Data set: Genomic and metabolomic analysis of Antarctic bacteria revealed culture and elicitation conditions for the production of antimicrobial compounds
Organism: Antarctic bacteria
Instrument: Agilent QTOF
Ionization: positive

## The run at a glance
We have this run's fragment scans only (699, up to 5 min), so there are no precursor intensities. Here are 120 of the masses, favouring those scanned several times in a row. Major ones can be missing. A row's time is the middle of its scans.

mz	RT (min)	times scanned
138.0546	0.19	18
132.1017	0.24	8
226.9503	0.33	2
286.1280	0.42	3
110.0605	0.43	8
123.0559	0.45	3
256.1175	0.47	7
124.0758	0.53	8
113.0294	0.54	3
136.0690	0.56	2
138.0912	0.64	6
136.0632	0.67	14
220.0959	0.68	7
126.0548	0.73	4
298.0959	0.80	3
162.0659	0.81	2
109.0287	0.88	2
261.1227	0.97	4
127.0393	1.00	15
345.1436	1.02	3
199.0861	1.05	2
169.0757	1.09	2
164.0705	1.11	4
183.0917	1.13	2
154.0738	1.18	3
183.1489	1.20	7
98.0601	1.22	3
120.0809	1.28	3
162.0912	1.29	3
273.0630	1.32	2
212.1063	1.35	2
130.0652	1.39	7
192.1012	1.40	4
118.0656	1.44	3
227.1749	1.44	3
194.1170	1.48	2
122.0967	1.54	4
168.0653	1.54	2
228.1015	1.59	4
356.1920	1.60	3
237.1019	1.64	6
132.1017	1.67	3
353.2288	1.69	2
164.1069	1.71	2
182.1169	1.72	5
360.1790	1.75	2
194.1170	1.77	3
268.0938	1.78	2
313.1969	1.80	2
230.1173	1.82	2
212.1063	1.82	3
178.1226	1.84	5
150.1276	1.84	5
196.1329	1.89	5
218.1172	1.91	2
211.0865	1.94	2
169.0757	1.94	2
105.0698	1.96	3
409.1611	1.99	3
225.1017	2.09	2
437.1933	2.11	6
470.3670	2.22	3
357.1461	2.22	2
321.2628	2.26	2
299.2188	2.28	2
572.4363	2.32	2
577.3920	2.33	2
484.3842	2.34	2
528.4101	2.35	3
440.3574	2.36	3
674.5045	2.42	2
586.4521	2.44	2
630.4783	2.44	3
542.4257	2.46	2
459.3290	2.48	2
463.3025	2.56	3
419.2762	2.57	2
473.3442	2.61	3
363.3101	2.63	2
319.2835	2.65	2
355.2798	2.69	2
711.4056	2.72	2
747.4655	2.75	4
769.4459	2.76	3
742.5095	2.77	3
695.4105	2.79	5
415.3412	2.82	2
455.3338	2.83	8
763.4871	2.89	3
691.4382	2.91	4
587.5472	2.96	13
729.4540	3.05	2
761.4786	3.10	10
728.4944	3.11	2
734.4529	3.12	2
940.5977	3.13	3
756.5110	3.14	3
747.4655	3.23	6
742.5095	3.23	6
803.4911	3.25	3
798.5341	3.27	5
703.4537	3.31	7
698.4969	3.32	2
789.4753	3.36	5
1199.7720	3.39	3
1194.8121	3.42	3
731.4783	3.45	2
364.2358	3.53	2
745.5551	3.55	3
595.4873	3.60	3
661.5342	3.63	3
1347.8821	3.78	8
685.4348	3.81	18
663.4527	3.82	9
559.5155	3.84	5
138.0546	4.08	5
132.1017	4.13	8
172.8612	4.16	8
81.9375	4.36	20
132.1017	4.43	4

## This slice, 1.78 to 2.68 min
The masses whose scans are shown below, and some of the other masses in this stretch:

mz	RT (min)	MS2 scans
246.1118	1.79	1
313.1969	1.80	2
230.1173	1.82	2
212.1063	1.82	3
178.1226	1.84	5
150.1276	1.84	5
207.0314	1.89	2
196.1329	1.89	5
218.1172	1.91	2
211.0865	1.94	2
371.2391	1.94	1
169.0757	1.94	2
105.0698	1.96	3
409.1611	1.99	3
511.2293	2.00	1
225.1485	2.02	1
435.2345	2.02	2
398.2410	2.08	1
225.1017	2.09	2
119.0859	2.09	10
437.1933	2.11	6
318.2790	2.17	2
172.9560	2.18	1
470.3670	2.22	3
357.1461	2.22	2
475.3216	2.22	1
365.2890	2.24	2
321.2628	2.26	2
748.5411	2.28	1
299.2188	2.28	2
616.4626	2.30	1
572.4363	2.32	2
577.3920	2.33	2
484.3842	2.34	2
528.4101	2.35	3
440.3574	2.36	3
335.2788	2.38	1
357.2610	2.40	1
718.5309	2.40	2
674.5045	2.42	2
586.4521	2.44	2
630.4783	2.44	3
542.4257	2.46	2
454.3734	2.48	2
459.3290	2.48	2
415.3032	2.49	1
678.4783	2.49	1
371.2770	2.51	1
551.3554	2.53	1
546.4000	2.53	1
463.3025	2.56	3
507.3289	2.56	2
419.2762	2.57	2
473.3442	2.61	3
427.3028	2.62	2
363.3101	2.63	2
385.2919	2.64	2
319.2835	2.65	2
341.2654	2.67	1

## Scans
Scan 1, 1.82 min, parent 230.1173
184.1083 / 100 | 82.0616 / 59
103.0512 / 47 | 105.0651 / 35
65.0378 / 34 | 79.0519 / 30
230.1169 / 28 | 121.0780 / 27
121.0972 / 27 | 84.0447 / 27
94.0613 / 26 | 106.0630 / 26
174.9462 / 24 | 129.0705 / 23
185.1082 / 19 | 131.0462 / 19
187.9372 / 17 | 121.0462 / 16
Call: Best ion formula, uncertain: C14H16NO2+. Much of the strong signal is not assigned to this ion.

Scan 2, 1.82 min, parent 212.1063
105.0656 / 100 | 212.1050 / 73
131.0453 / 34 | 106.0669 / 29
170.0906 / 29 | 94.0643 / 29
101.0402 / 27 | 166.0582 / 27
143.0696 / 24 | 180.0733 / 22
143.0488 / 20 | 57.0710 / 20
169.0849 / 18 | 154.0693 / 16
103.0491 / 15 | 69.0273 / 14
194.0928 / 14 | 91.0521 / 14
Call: Best ion formula, uncertain: C14H14NO+. This ion alone may not settle the call. Much of the strong signal is not assigned to this ion.

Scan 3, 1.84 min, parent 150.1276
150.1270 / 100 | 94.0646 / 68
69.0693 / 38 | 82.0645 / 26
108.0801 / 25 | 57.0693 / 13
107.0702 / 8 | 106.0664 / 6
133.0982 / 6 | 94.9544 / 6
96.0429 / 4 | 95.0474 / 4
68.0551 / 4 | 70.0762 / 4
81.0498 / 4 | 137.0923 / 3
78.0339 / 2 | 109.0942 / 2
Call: Composition C10H16N+; not identified further. (p = 0.99).
Assigned peaks: 150.1270 C10H16N+ (precursor); 108.0801 C7H10N+ (loss of C3H6); 106.0664 C7H8N+ (loss of C3H8); 94.0646 C6H8N+ (loss of C4H8); 82.0645 C5H8N+ (loss of C5H8); 69.0693 C5H9+ (loss of C5H7N); 57.0693 C4H9+ (loss of C6H7N)

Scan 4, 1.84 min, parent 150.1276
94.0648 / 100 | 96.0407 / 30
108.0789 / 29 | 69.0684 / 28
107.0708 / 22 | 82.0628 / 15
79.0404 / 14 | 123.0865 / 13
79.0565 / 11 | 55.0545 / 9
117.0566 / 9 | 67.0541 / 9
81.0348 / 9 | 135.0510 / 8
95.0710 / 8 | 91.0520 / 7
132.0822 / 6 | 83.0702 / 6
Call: Composition C10H16N+; not identified further. (p = 0.99).
Assigned peaks: 108.0789 C7H10N+ (loss of C3H6); 94.0648 C6H8N+ (loss of C4H8); 69.0684 C5H9+ (loss of C5H7N); 67.0541 C5H7+ (loss of C5H9N); 55.0545 C4H7+ (loss of C6H9N)

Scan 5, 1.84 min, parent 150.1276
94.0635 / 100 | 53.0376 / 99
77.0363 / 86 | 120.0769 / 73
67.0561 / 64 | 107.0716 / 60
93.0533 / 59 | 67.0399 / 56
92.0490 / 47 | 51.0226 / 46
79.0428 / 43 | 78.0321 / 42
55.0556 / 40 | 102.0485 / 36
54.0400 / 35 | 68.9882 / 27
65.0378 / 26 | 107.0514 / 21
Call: Composition C10H16N+; not identified further. (p = 0.99).
Assigned peaks: 94.0635 C6H8N+ (loss of C4H8); 92.0490 C6H6N+ (loss of C4H10); 78.0321 C5H4N+ (loss of C5H12); 65.0378 C5H5+ (loss of C5H11N); 55.0556 C4H7+ (loss of C6H9N); 53.0376 C4H5+ (loss of C6H11N); 51.0226 C4H3+ (loss of C6H13N)

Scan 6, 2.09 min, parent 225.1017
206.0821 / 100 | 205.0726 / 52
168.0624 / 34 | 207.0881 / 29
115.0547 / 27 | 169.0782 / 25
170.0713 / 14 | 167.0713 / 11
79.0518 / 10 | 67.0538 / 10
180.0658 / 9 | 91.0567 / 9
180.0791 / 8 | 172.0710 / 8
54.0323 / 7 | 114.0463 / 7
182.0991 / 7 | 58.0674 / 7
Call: Best ion formula, uncertain: C14H13N2O+. A better scan would help confirm this. (p = 0.79).
Assigned peaks: 180.0791 C13H10N+ (loss of CH3NO); 115.0547 C9H7+; 67.0538 C5H7+; 54.0323 C3H4N+

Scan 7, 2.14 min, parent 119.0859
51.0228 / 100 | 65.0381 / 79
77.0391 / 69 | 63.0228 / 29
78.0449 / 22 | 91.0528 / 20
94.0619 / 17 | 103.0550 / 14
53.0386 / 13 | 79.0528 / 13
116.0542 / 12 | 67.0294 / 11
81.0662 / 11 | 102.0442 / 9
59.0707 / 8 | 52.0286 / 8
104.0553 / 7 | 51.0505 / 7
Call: Composition C9H11+; not identified further. (p = 0.99).
Assigned peaks: 103.0550 C8H7+ (loss of CH4); 91.0528 C7H7+ (loss of C2H4); 79.0528 C6H7+ (loss of C3H4); 77.0391 C6H5+ (loss of C3H6); 65.0381 C5H5+ (loss of C4H6); 63.0228 C5H3+ (loss of C4H8); 53.0386 C4H5+ (loss of C5H6); 51.0228 C4H3+ (loss of C5H8)

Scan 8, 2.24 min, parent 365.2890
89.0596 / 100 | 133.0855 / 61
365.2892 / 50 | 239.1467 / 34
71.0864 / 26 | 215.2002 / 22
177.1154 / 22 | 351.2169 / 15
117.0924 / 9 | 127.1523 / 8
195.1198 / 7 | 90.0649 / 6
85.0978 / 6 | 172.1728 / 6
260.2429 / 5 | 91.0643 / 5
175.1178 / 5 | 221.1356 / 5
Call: Likely formula C19H40O6 ([M+H]+, ion C19H41O6+). (p = 0.96). Class: Organooxygen compounds.
Assigned peaks: 365.2892 C19H41O6+ (precursor); 239.1467 C10H23O6+; 221.1356 C10H21O5+; 215.2002 C13H27O2+; 133.0855 C6H13O3+; 89.0596 C4H9O2+; 71.0864 C5H11+
Ranked candidates for C19H40O6 [M+H]+: 48% 3,6,9,12,15-Pentaoxatetracosan-1-ol, CCCCCCCCCOCCOCCOCCOCCOCCO; 6% CC(C)CCCCCCOCCOCCOCCOCCOCCO; 4% CCCCCC(C)CCOCCOCCOCCOCCOCCO; 4% CCCCCCC(C)COCCOCCOCCOCCOCCO; 38% something else

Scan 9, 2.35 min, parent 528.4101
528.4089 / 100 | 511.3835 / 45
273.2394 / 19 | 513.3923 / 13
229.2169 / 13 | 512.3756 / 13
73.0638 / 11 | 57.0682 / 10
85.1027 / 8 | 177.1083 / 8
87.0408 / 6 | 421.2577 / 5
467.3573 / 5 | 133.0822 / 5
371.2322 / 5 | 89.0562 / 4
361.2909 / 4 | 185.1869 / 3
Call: Composition C26H58NO9+; not identified further. (p = 0.95).
Assigned peaks: 528.4089 C26H58NO9+ (precursor); 512.3756 C25H54NO9+ (loss of CH4); 511.3835 C26H55O9+ (loss of NH3); 467.3573 C24H51O8+ (loss of C2H7NO); 273.2394 C16H33O3+; 229.2169 C14H29O2+; 73.0638 C4H9O+; 57.0682 C4H9+

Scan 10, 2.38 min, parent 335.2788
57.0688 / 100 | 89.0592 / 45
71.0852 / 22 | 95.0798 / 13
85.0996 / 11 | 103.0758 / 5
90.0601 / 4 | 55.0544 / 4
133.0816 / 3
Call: Likely formula C18H38O5 ([M+H]+, ion C18H39O5+). (p = 0.99).
Assigned peaks: 103.0758 C5H11O2+; 85.0996 C6H13+; 71.0852 C5H11+; 57.0688 C4H9+
Ranked candidates for C18H38O5 [M+H]+: 46% 2-[2-[2-(2-decoxyethoxy)ethoxy]ethoxy]ethanol, CCCCCCCCCCOCCOCCOCCOCCO; 6% 2-[2-[2-[2-(3-methylnonoxy)ethoxy]ethoxy]ethoxy]ethanol, CCCCCCC(C)CCOCCOCCOCCOCCO; 48% something else

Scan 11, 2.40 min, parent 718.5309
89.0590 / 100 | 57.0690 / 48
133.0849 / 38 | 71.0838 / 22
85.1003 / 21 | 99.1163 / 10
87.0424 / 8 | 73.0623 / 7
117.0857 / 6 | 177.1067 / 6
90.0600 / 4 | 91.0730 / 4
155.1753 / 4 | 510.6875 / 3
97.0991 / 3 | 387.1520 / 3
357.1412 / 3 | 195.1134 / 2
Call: Likely formula C35H72O13 ([M+NH4]+, ion C35H76NO13+). (p = 0.98).
Assigned peaks: 133.0849 C6H13O3+; 99.1163 C7H15+; 89.0590 C4H9O2+; 87.0424 C4H7O2+; 85.1003 C6H13+; 71.0838 C5H11+; 57.0690 C4H9+
Ranked candidates for C35H72O13 [M+NH4]+: 48% CCCCCCCCCCCOCCOCCOCCOCCOCCOCCOCCOCCOCCOCCOCCOCCO; 52% something else

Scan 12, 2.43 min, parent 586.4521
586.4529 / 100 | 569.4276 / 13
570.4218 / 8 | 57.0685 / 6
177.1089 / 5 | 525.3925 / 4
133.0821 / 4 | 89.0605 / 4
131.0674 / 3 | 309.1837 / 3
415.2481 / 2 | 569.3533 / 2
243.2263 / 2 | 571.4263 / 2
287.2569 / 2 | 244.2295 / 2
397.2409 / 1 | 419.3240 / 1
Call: Best ion formula, uncertain: C29H64NO10+. (p = 0.75).
Assigned peaks: 586.4529 C29H64NO10+ (precursor); 570.4218 C28H60NO10+ (loss of CH4); 569.4276 C29H61O10+ (loss of NH3); 287.2569 C17H35O3+; 89.0605 C4H9O2+; 57.0685 C4H9+

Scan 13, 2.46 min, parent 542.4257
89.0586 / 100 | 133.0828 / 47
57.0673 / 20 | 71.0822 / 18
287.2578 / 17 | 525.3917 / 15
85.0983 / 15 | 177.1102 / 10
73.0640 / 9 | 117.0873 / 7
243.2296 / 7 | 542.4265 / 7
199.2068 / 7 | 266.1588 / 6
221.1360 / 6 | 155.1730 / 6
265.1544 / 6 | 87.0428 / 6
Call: Likely formula C27H56O9 ([M+NH4]+, ion C27H60NO9+). (p = 0.91). Class: Organooxygen compounds. A better scan would help confirm this.
Assigned peaks: 542.4265 C27H60NO9+ (precursor); 287.2578 C17H35O3+; 266.1588 C11H24NO6+; 243.2296 C15H31O2+; 221.1360 C10H21O5+; 199.2068 C13H27O+; 177.1102 C8H17O4+; 89.0586 C4H9O2+; 87.0428 C4H7O2+; 73.0640 C4H9O+
Ranked candidates for C27H56O9 [M+NH4]+: 44% CCCCCCCCCCCOCCOCCOCCOCCOCCOCCOCCOCCO; 56% something else

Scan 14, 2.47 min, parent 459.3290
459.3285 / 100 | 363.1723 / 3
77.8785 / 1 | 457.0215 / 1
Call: Composition C23H48NaO7+; not identified further. This ion alone may not settle the call.

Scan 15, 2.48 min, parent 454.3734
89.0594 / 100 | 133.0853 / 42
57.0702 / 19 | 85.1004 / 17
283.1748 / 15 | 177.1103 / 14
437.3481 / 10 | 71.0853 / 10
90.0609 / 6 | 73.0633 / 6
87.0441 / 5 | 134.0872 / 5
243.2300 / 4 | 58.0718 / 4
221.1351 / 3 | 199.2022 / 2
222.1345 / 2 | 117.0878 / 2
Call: Tentatively CCCCCCCCCCCOCCOCCOCCOCCOCCOCCO or a related isomer (C23H48O7, [M+NH4]+). (p = 0.66). Class: Organooxygen compounds.
Assigned peaks: 437.3481 C23H49O7+ (loss of NH3); 283.1748 C12H27O7+; 243.2300 C15H31O2+; 177.1103 C8H17O4+; 133.0853 C6H13O3+; 89.0594 C4H9O2+; 87.0441 C4H7O2+; 85.1004 C6H13+; 73.0633 C4H9O+; 71.0853 C5H11+; 57.0702 C4H9+

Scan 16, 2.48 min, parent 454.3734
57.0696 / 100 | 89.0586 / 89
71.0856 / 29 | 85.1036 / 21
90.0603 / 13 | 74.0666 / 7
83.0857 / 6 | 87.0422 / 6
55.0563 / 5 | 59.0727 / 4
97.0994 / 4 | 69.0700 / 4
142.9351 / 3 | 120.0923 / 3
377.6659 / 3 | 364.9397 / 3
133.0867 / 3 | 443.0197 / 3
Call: Tentatively CCCCCCCCCCCOCCOCCOCCOCCOCCOCCO or a related isomer (C23H48O7, [M+NH4]+). (p = 0.52). Class: Organooxygen compounds.
Assigned peaks: 89.0586 C4H9O2+; 87.0422 C4H7O2+; 83.0857 C6H11+; 71.0856 C5H11+; 57.0696 C4H9+

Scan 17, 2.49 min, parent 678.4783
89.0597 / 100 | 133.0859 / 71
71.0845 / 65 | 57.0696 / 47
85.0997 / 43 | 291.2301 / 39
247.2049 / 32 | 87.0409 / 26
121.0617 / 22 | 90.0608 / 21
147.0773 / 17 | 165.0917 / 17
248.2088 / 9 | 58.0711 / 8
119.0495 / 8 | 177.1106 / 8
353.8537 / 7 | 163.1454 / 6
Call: Likely formula C35H64O11 ([M+NH4]+, ion C35H68NO11+). (p = 0.96).
Assigned peaks: 291.2301 C19H31O2+; 247.2049 C17H27O+; 177.1106 C8H17O4+; 165.0917 C10H13O2+; 133.0859 C6H13O3+; 119.0495 C8H7O+; 89.0597 C4H9O2+; 85.0997 C6H13+; 71.0845 C5H11+; 57.0696 C4H9+
Ranked candidates for C35H64O11 [M+NH4]+: 29% CCCCCCCCCc1ccc(OCCOCCOCCOCCOCCOCCOCCOCCOCCOCCO)cc1; 14% CCCCCCC(C)(C)c1ccc(OCCOCCOCCOCCOCCOCCOCCOCCOCCOCCO)cc1; 6% CC(C)C(C)CC(C)(C)c1ccc(OCCOCCOCCOCCOCCOCCOCCOCCOCCOCCO)cc1; 3% CC(C)CCCCCCc1ccc(OCCOCCOCCOCCOCCOCCOCCOCCOCCOCCO)cc1; 48% something else

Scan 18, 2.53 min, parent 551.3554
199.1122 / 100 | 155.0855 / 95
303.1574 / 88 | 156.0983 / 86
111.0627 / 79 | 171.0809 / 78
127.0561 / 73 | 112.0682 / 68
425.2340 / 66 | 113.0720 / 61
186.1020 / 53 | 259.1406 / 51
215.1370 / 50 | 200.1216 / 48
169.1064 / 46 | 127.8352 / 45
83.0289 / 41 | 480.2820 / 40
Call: Best ion formula, uncertain: C29H52NaO8+. This ion alone may not settle the call.

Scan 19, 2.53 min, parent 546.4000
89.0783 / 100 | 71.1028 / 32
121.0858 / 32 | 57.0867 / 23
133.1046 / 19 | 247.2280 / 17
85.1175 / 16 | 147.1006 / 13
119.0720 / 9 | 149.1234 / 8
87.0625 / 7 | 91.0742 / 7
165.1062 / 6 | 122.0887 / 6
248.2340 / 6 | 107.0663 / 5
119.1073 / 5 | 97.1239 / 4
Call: Best ion formula, uncertain: C29H56NO8+. A better scan would help confirm this. Much of the strong signal is not assigned to this ion.

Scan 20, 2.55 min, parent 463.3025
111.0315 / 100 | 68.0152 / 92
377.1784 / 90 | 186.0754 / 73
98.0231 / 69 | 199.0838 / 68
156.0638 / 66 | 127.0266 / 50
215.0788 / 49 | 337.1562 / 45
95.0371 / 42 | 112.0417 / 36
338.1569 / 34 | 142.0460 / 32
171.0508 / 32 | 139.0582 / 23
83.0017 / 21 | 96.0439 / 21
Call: Best ion formula, uncertain: C25H44NaO6+. A better scan would help confirm this.

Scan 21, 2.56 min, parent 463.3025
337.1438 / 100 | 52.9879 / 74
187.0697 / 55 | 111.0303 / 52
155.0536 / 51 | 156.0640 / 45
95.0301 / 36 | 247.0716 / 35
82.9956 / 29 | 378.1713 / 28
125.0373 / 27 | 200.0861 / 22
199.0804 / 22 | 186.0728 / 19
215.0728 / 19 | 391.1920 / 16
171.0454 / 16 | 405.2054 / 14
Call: Best ion formula, uncertain: C25H44NaO6+. A better scan would help confirm this.

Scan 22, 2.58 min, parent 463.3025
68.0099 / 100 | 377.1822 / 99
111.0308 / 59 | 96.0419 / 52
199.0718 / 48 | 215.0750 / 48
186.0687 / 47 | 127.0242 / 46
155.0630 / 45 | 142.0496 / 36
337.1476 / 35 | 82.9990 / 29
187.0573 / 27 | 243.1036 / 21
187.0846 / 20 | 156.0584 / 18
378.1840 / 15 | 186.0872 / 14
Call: Best ion formula, uncertain: C25H44NaO6+. A better scan would help confirm this.

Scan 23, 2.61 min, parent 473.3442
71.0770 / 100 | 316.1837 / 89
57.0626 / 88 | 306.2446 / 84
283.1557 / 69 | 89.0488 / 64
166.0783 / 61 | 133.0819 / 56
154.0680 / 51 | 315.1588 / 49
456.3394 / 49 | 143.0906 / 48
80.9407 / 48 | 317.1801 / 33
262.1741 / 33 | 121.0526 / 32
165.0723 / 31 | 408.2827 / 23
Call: Best ion formula, uncertain: C24H50NaO7+. This ion alone may not settle the call.

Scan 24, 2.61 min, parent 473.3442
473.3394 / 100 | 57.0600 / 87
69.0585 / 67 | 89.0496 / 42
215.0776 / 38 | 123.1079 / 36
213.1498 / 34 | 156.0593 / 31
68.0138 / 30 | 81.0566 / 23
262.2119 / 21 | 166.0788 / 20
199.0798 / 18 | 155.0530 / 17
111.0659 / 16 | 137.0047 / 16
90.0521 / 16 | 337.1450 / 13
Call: Best ion formula, uncertain: C24H50NaO7+. This ion alone may not settle the call. Much of the strong signal is not assigned to this ion.

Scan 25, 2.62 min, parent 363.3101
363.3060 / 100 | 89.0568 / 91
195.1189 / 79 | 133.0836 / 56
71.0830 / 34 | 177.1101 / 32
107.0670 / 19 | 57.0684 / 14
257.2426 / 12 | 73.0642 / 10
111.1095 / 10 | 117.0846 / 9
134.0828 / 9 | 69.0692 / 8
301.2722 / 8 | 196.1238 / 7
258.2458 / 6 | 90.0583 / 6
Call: Composition C20H43O5+; not identified further. A better scan would help confirm this. Much of the strong signal is not assigned to this ion.

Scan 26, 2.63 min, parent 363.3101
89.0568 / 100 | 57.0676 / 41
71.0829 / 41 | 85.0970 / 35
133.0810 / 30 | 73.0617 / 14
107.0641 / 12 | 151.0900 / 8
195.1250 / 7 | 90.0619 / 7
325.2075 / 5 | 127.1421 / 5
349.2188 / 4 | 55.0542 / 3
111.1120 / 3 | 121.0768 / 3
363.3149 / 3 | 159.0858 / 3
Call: Composition C20H43O5+; not identified further. A better scan would help confirm this. Much of the strong signal is not assigned to this ion.

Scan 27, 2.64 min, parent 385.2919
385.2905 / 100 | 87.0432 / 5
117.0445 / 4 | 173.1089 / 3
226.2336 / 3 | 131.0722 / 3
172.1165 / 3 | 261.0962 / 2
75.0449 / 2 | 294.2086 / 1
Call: Best ion formula, uncertain: C20H42NaO5+. This ion alone may not settle the call.

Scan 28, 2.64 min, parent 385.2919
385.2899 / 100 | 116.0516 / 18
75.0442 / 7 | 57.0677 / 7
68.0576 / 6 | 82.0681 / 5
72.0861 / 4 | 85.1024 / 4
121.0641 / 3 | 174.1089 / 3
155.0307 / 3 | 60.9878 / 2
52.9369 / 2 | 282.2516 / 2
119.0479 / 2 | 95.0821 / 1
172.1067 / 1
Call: Composition C20H42NaO5+; not identified further. This ion alone may not settle the call.

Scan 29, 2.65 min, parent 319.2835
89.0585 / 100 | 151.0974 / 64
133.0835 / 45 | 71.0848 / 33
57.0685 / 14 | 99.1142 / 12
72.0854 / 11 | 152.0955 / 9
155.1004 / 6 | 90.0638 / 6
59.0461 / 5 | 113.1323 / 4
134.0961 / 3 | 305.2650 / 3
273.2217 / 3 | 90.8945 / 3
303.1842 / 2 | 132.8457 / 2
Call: Likely Triethylene Glycol Monododecyl Ether, CCCCCCCCCCCCOCCOCCOCCO or a close isomer (C18H38O4, [M+H]+). (p = 0.74).
Assigned peaks: 151.0974 C6H15O4+; 71.0848 C5H11+; 57.0685 C4H9+

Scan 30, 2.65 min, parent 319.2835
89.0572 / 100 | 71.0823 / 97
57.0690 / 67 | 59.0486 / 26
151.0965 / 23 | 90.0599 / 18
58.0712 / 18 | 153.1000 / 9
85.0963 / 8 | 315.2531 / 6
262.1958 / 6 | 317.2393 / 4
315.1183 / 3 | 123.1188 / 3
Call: Composition C18H39O4+; not identified further. A better scan would help confirm this. Much of the strong signal is not assigned to this ion.

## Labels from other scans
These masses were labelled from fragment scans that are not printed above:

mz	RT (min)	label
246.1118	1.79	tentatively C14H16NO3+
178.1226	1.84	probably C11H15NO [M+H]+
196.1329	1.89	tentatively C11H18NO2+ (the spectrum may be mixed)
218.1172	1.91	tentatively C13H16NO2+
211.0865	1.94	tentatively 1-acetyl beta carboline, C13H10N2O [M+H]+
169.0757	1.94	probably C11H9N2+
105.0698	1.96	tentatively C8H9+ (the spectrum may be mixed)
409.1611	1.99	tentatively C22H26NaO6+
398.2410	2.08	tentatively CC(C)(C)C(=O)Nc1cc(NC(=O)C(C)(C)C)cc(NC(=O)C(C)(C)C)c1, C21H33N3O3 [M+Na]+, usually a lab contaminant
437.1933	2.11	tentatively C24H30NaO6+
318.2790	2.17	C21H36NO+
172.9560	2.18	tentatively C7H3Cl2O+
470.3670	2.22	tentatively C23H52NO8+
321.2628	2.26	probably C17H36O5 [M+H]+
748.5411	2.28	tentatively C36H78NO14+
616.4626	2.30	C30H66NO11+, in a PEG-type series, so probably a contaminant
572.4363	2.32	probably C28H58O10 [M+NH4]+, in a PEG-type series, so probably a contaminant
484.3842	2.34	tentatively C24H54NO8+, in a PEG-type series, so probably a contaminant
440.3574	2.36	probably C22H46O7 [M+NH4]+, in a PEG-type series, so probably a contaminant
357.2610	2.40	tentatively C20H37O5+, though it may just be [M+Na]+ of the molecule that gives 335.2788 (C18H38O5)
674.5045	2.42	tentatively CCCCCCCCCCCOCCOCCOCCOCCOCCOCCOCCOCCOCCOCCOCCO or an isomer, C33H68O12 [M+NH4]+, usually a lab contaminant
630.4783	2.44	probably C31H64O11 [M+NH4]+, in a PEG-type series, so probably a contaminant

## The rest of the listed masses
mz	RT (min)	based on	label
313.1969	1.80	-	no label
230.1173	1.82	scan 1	tentatively C14H16NO2+ (the spectrum may be mixed)
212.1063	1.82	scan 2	tentatively C14H14NO+ (the spectrum may be mixed)
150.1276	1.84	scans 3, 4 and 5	C10H16N+
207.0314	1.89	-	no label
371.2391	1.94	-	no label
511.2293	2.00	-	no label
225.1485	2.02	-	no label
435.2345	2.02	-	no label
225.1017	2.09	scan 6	tentatively C14H13N2O+
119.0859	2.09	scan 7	C9H11+
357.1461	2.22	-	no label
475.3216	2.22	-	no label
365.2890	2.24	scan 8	probably C19H40O6 [M+H]+
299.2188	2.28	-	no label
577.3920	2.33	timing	probably [M+Na]+ of the molecule that gives 572.4363 (C28H58O10), in a PEG-type series, so probably a contaminant
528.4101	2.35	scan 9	C26H58NO9+, in a PEG-type series, so probably a contaminant
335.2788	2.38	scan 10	probably C18H38O5 [M+H]+
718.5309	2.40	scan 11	probably C35H72O13 [M+NH4]+, in a PEG-type series, so probably a contaminant
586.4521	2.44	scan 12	tentatively C29H64NO10+, in a PEG-type series, so probably a contaminant
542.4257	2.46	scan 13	probably C27H56O9 [M+NH4]+, in a PEG-type series, so probably a contaminant
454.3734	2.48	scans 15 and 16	tentatively CCCCCCCCCCCOCCOCCOCCOCCOCCOCCO or an isomer, C23H48O7 [M+NH4]+, usually a lab contaminant
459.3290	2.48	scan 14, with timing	probably [M+Na]+ of the molecule that gives 454.3734 (tentatively CCCCCCCCCCCOCCOCCOCCOCCOCCOCCO or an isomer), usually a lab contaminant
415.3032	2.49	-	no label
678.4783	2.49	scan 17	probably C35H64O11 [M+NH4]+
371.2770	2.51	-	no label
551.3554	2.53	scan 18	tentatively C29H52NaO8+
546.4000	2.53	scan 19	tentatively C29H56NO8+ (the spectrum may be mixed)
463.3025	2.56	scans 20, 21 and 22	tentatively C25H44NaO6+
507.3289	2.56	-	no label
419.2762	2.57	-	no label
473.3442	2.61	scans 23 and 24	tentatively C24H50NaO7+
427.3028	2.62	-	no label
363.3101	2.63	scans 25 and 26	probably C20H43O5+ (the spectrum may be mixed)
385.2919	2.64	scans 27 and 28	tentatively C20H42NaO5+
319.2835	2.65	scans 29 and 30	likely Triethylene Glycol Monododecyl Ether or an isomer, C18H38O4 [M+H]+, usually a lab contaminant
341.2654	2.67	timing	probably [M+Na]+ of the molecule that gives 319.2835 (likely Triethylene Glycol Monododecyl Ether or an isomer), usually a lab contaminant

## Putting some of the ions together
- At 2.32 min, 2 masses probably come from one molecule, C28H58O10, in a PEG-type series, so probably a contaminant: 572.4363 [M+NH4]+ and 577.3920 [M+Na]+.
- At 2.48 min, 2 masses probably come from one molecule, tentatively CCCCCCCCCCCOCCOCCOCCOCCOCCOCCO or an isomer (C23H48O7), usually a lab contaminant: 454.3734 [M+NH4]+ and 459.3290 [M+Na]+.
- At 2.65 min, 2 masses probably come from one molecule, likely Triethylene Glycol Monododecyl Ether or an isomer (C18H38O4), usually a lab contaminant: 319.2835 [M+H]+ and 341.2654 [M+Na]+.